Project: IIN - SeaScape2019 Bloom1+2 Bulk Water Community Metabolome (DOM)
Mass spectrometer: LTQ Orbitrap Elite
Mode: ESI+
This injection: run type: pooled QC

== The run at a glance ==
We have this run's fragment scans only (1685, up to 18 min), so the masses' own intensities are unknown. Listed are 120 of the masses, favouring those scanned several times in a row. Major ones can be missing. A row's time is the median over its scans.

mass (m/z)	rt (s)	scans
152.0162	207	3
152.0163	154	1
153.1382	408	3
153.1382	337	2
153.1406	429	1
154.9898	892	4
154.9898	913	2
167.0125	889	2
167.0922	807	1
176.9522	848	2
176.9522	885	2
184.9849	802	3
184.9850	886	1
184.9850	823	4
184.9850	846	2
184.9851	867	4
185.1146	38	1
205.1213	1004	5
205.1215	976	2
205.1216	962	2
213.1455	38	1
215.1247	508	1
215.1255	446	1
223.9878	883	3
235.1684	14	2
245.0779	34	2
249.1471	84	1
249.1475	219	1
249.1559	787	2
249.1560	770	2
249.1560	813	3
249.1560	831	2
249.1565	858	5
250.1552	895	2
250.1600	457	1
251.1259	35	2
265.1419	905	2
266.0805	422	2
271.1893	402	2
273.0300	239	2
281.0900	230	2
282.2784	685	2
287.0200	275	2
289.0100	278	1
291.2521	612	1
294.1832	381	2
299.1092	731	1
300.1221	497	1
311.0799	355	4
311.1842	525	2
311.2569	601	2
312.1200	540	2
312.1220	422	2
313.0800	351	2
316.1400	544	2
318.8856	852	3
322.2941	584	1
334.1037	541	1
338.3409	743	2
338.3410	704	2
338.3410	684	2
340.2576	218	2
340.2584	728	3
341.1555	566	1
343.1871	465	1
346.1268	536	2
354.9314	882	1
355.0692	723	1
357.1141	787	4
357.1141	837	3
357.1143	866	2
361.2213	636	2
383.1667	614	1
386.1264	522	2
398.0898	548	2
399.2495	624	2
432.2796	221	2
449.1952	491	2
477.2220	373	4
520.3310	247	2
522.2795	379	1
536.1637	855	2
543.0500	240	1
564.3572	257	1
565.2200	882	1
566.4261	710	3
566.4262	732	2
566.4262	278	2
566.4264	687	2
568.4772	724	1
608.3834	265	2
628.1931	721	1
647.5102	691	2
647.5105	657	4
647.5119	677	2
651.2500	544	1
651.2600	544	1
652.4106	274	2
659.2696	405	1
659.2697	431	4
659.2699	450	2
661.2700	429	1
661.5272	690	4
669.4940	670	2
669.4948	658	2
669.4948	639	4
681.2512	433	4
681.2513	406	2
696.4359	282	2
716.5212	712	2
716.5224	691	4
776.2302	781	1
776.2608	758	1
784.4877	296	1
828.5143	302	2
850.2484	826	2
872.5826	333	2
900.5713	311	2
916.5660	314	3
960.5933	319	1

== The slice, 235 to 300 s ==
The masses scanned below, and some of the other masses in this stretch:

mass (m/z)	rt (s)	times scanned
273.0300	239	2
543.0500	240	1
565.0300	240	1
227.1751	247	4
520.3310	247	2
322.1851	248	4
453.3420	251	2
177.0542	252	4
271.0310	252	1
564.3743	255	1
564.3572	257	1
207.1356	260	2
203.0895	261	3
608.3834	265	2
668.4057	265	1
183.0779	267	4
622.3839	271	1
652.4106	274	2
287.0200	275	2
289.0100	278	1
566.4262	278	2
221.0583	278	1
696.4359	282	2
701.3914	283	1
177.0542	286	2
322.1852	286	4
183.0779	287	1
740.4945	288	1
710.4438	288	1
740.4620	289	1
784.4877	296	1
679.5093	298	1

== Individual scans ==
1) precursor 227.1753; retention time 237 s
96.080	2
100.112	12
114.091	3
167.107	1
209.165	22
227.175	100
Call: The ion is C12H23N2O2+. Confidence 0.99.
Fragment ions:
- 96.080: C6H10N+
- 100.112: C6H14N+
- 114.091: C6H12NO+
- 167.107: C10H15O2+ (loss of C2H8N2)
- 209.165: C12H21N2O+ (loss of H2O)
- 227.175: C12H23N2O2+ (precursor)

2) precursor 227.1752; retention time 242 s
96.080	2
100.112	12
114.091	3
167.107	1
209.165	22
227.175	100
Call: The ion is C12H23N2O2+. Confidence 0.99.
Fragment ions:
- 96.080: C6H10N+
- 100.112: C6H14N+
- 114.091: C6H12NO+
- 167.107: C10H15O2+ (loss of C2H8N2)
- 209.165: C12H21N2O+ (loss of H2O)
- 227.175: C12H23N2O2+ (precursor)

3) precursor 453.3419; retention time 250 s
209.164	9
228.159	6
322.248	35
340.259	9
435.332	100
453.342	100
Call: Tentatively O=C1CCCCCNC(=O)CCCCCNC(=O)CCCCCNC(=O)CCCCCN1 or a related isomer (C24H44N4O4, [M+H]+). Confidence 0.51. Class: Lactams.
Ranked candidates for C24H44N4O4 [M+H]+:
- O=C1CCCCCNC(=O)CCCCCNC(=O)CCCCCNC(=O)CCCCCN1 0.38
- other 0.62
Fragment ions:
- 209.164: C12H21N2O+
- 228.159: C12H22NO3+
- 322.248: C18H32N3O2+
- 340.259: C18H34N3O3+
- 435.332: C24H43N4O3+ (loss of H2O)
- 453.342: C24H45N4O4+ (precursor)

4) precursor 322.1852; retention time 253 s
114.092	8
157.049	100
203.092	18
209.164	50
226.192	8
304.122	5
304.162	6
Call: Ion formula probably C14H28NO7+. This spectrum alone may not be enough to confirm it. Confidence 0.52.
Fragment ions:
- 157.049: C7H9O4+
- 203.092: C9H15O5+

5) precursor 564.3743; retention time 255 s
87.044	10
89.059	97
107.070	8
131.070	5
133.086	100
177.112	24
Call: Formula candidates: C28H54NO10+, score 0.13. Small ions: 107.070 C4H11O3+, 89.059 C4H9O2+, 87.044 C4H7O2+.

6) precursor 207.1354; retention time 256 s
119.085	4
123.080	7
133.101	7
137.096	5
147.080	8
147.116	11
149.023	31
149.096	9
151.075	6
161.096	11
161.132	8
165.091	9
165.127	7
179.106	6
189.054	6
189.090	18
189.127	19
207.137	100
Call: The ion is C13H19O2+. Confidence 1.00.
Fragment ions:
- 119.085: C9H11+ (loss of C4H8O2)
- 123.080: C8H11O+ (loss of C5H8O)
- 133.101: C10H13+ (loss of C3H6O2)
- 137.096: C9H13O+ (loss of C4H6O)
- 147.080: C10H11O+ (loss of C3H8O)
- 147.116: C11H15+ (loss of C2H4O2)
- 149.096: C10H13O+ (loss of C3H6O)
- 151.075: C9H11O2+ (loss of C4H8)
- 161.096: C11H13O+ (loss of C2H6O)
- 161.132: C12H17+ (loss of CH2O2)
- 165.091: C10H13O2+ (loss of C3H6)
- 165.127: C11H17O+ (loss of C2H2O)
- 179.106: C11H15O2+ (loss of C2H4)
- 189.127: C13H17O+ (loss of H2O)
- 207.137: C13H19O2+ (precursor)

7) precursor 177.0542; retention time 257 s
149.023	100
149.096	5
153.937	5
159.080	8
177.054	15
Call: Ion formula probably C10H9O3+. Confidence 0.57.
Ranked candidates for C10H10O4 [M+H-H2O]+:
- Monoethyl phthalate, CCOC(=O)c1ccccc1C(=O)O 0.12
- other 0.88
Fragment ions:
- 149.023: C8H5O3+ (loss of C2H4)
- 177.054: C10H9O3+ (precursor)

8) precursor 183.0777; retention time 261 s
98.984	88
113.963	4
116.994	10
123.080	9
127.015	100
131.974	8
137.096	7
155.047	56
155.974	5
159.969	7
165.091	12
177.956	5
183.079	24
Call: Tentatively Triethyl phosphate, CCOP(=O)(OCC)OCC (C6H15O4P, [M+H]+). This spectrum alone may not be enough to confirm it. Confidence 0.51.
Ranked candidates for C6H15O4P [M+H]+:
- Triethyl phosphate, CCOP(=O)(OCC)OCC 0.51
- other 0.49
Fragment ions:
- 98.984: H4O4P+ (loss of C6H12)
- 127.015: C2H8O4P+ (loss of C4H8)
- 155.047: C4H12O4P+ (loss of C2H4)
- 183.079: C6H16O4P+ (precursor)

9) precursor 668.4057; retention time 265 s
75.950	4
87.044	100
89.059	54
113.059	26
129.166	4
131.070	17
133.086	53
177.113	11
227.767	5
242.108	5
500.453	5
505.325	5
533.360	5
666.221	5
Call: Small ions: 89.059 C4H9O2+, 87.044 C4H7O2+.

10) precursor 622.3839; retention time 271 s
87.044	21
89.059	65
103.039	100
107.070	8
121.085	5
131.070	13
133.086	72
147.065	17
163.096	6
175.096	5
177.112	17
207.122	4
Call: Formula candidates: C34H57NO7P+, score 0.41. Small ions: 107.070 C4H11O3+, 103.039 C4H7O3+, 89.059 C4H9O2+, 87.044 C4H7O2+.

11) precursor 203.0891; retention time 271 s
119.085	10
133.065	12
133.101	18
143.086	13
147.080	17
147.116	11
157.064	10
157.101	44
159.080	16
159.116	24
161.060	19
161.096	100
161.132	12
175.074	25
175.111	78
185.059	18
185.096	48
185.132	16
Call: Small ions: 157.101 C12H13+, 143.086 C11H11+, 119.085 C9H11+.

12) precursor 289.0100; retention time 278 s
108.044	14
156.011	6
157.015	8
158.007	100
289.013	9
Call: Formula candidates: C10H10FN2O3S2+, score 0.60. The first would be C10H9FN2O3S2 as [M+H]+.

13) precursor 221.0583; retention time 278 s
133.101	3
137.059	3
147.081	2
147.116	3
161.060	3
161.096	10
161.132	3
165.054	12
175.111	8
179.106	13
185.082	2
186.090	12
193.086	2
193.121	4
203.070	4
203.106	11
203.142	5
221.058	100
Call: Ion formula probably C10H10ClN4+.

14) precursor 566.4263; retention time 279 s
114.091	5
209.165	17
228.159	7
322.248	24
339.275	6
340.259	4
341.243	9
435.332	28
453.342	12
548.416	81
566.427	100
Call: C30H56N5O5+; most likely C30H55N5O5 as [M+H]+. No structure assigned. Confidence 0.86.
Ranked candidates for C30H55N5O5 [M+H]+:
- O=C1CCCCCNC(=O)CCCCCNC(=O)CCCCCNC(=O)CCCCCNC(=O)CCCCCN1 0.35
- other 0.65
Fragment ions:
- 114.091: C6H12NO+
- 209.165: C12H21N2O+
- 228.159: C12H22NO3+
- 322.248: C18H32N3O2+
- 339.275: C18H35N4O2+
- 340.259: C18H34N3O3+
- 341.243: C18H33N2O4+
- 435.332: C24H43N4O3+
- 453.342: C24H45N4O4+
- 548.416: C30H54N5O4+ (loss of H2O)
- 566.427: C30H56N5O5+ (precursor)

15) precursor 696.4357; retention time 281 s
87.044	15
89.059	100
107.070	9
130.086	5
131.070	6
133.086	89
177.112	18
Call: [M+NH4]+ of C30H62O16, probably HO-PEG15-OH, OCCOCCOCCOCCOCCOCCOCCOCCOCCOCCOCCOCCOCCOCCOCCO. Confidence 0.89. Class: Organooxygen compounds.
Ranked candidates for C30H62O16 [M+NH4]+:
- HO-PEG15-OH, OCCOCCOCCOCCOCCOCCOCCOCCOCCOCCOCCOCCOCCOCCOCCO 0.89
- other 0.11
Fragment ions:
- 87.044: C4H7O2+
- 89.059: C4H9O2+ (piece *CCOCCO)
- 107.070: C4H11O3+ (piece *OCCOCCO)
- 131.070: C6H11O3+
- 133.086: C6H13O3+ (piece *CCOCCOCCO)
- 177.112: C8H17O4+ (piece *CCOCCOCCOCCO)

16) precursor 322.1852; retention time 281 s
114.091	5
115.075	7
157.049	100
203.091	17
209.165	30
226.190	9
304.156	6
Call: Ion formula probably C14H28NO7+. This spectrum alone may not be enough to confirm it. Confidence 0.54.
Fragment ions:
- 115.075: C6H11O2+
- 157.049: C7H9O4+
- 203.091: C9H15O5+

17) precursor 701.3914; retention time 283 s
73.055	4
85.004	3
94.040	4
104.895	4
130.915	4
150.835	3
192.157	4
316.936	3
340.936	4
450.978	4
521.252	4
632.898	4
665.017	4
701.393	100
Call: Appears at about the same time as scan 15, and the two masses fit one molecule, C30H62O16, as [M+NH4]+ there and [M+Na]+ here. That would make the ion C30H62NaO16+.

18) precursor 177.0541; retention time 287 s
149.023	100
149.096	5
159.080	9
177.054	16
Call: Ion formula probably C10H9O3+. Confidence 0.57.
Ranked candidates for C10H10O4 [M+H-H2O]+:
- Monoethyl phthalate, CCOC(=O)c1ccccc1C(=O)O 0.12
- other 0.88
Fragment ions:
- 149.023: C8H5O3+ (loss of C2H4)
- 177.054: C10H9O3+ (precursor)

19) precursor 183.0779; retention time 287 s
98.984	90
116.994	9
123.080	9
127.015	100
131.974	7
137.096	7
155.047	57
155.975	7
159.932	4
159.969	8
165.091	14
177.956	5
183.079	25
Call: Formula candidates: C6H16O4P+, score 0.13. Precursor loses C2H4 to 155.047, C4H8 to 127.015.

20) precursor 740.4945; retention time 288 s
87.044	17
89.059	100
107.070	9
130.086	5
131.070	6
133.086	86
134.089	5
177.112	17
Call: Formula candidates: C40H70NO11+, score 0.14. Small ions: 107.070 C4H11O3+, 89.059 C4H9O2+, 87.044 C4H7O2+.

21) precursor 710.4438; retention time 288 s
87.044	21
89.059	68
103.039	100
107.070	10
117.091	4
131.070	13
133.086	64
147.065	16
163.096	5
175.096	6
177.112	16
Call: Formula candidates: C38H64NO11+, score 0.17. Small ions: 107.070 C4H11O3+, 103.039 C4H7O3+, 89.059 C4H9O2+, 87.044 C4H7O2+.

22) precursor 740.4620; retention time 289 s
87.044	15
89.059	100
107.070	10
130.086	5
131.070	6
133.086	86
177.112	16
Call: [M+NH4]+ of C32H66O17, probably HO-PEG16-OH, OCCOCCOCCOCCOCCOCCOCCOCCOCCOCCOCCOCCOCCOCCOCCOCCO. Confidence 0.84. Class: Organooxygen compounds.
Ranked candidates for C32H66O17 [M+NH4]+:
- HO-PEG16-OH, OCCOCCOCCOCCOCCOCCOCCOCCOCCOCCOCCOCCOCCOCCOCCOCCO 0.84
- other 0.16
Fragment ions:
- 87.044: C4H7O2+
- 89.059: C4H9O2+ (piece *CCOCCO)
- 107.070: C4H11O3+ (piece *OCCOCCO)
- 131.070: C6H11O3+
- 133.086: C6H13O3+ (piece *CCOCCOCCO)
- 177.112: C8H17O4+ (piece *CCOCCOCCOCCO)

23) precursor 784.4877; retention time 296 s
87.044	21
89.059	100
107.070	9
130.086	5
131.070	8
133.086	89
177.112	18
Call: [M+NH4]+ of C34H70O18, probably HO-PEG17-OH, OCCOCCOCCOCCOCCOCCOCCOCCOCCOCCOCCOCCOCCOCCOCCOCCOCCO. Confidence 0.87. Class: Organooxygen compounds.
Ranked candidates for C34H70O18 [M+NH4]+:
- HO-PEG17-OH, OCCOCCOCCOCCOCCOCCOCCOCCOCCOCCOCCOCCOCCOCCOCCOCCOCCO 0.87
- other 0.13
Fragment ions:
- 87.044: C4H7O2+
- 89.059: C4H9O2+ (piece *CCOCCO)
- 107.070: C4H11O3+ (piece *OCCOCCO)
- 131.070: C6H11O3+
- 133.086: C6H13O3+ (piece *CCOCCOCCO)
- 177.112: C8H17O4+ (piece *CCOCCOCCOCCO)

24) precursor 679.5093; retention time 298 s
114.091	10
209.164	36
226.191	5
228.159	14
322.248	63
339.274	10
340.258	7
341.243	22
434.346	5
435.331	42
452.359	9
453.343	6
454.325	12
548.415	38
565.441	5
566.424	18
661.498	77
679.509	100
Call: Ion formula probably C36H67N6O6+. Confidence 0.81. Class: Lactams.
Fragment ions:
- 114.091: C6H12NO+
- 209.164: C12H21N2O+
- 226.191: C12H24N3O+
- 228.159: C12H22NO3+
- 322.248: C18H32N3O2+
- 339.274: C18H35N4O2+
- 340.258: C18H34N3O3+
- 435.331: C24H43N4O3+
- 452.359: C24H46N5O3+
- 453.343: C24H45N4O4+
- 454.325: C24H44N3O5+
- 548.415: C30H54N5O4+
- 565.441: C30H57N6O4+
- 566.424: C30H56N5O5+
- 661.498: C36H65N6O5+ (loss of H2O)
- 679.509: C36H67N6O6+ (precursor)

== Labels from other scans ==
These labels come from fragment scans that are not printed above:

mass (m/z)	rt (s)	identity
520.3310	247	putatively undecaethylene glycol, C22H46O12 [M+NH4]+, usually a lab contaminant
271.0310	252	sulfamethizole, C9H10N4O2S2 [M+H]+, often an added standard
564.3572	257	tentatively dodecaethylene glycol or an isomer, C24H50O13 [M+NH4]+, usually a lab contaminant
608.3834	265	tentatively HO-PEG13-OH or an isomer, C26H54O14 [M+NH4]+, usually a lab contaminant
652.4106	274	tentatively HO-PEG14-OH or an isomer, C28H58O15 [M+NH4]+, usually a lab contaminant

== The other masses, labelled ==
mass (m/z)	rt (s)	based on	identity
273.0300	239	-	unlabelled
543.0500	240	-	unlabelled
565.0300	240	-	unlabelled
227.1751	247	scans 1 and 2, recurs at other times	C12H23N2O2+ (perhaps background, or a peak's tail)
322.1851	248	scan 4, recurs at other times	tentatively C14H28NO7+ (perhaps background, or a peak's tail)
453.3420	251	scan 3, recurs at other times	tentatively O=C1CCCCCNC(=O)CCCCCNC(=O)CCCCCNC(=O)CCCCCN1 or an isomer, C24H44N4O4 [M+H]+, usually a lab contaminant (perhaps background, or a peak's tail)
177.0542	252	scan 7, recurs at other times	tentatively C10H9O3+ (perhaps background, or a peak's tail)
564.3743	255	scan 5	unlabelled
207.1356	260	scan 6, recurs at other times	C13H19O2+ (perhaps background, or a peak's tail)
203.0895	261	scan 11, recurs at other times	unlabelled (perhaps background, or a peak's tail)
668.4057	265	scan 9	unlabelled
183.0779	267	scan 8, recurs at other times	tentatively Triethyl phosphate, C6H15O4P [M+H]+, usually a lab contaminant (perhaps background, or a peak's tail)
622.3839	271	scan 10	unlabelled
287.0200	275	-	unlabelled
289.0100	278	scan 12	unlabelled
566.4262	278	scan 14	probably C30H55N5O5 [M+H]+
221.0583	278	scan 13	tentatively C10H10ClN4+
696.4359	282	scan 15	likely HO-PEG15-OH, C30H62O16 [M+NH4]+, usually a lab contaminant
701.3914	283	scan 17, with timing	probably [M+Na]+ of the molecule that gives 696.4359 (likely HO-PEG15-OH), usually a lab contaminant
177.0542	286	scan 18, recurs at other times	tentatively C10H9O3+ (perhaps background, or a peak's tail)
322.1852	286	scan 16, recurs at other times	tentatively C14H28NO7+ (perhaps background, or a peak's tail)
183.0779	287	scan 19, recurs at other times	unlabelled (perhaps background, or a peak's tail)
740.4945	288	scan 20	unlabelled
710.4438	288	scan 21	unlabelled
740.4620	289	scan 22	likely HO-PEG16-OH, C32H66O17 [M+NH4]+, usually a lab contaminant
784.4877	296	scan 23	likely HO-PEG17-OH, C34H70O18 [M+NH4]+, usually a lab contaminant
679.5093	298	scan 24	tentatively C36H67N6O6+

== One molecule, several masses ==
- At 282 s, 2 masses probably come from one molecule, likely HO-PEG15-OH (C30H62O16), usually a lab contaminant: 696.4359 [M+NH4]+ and 701.3914 [M+Na]+.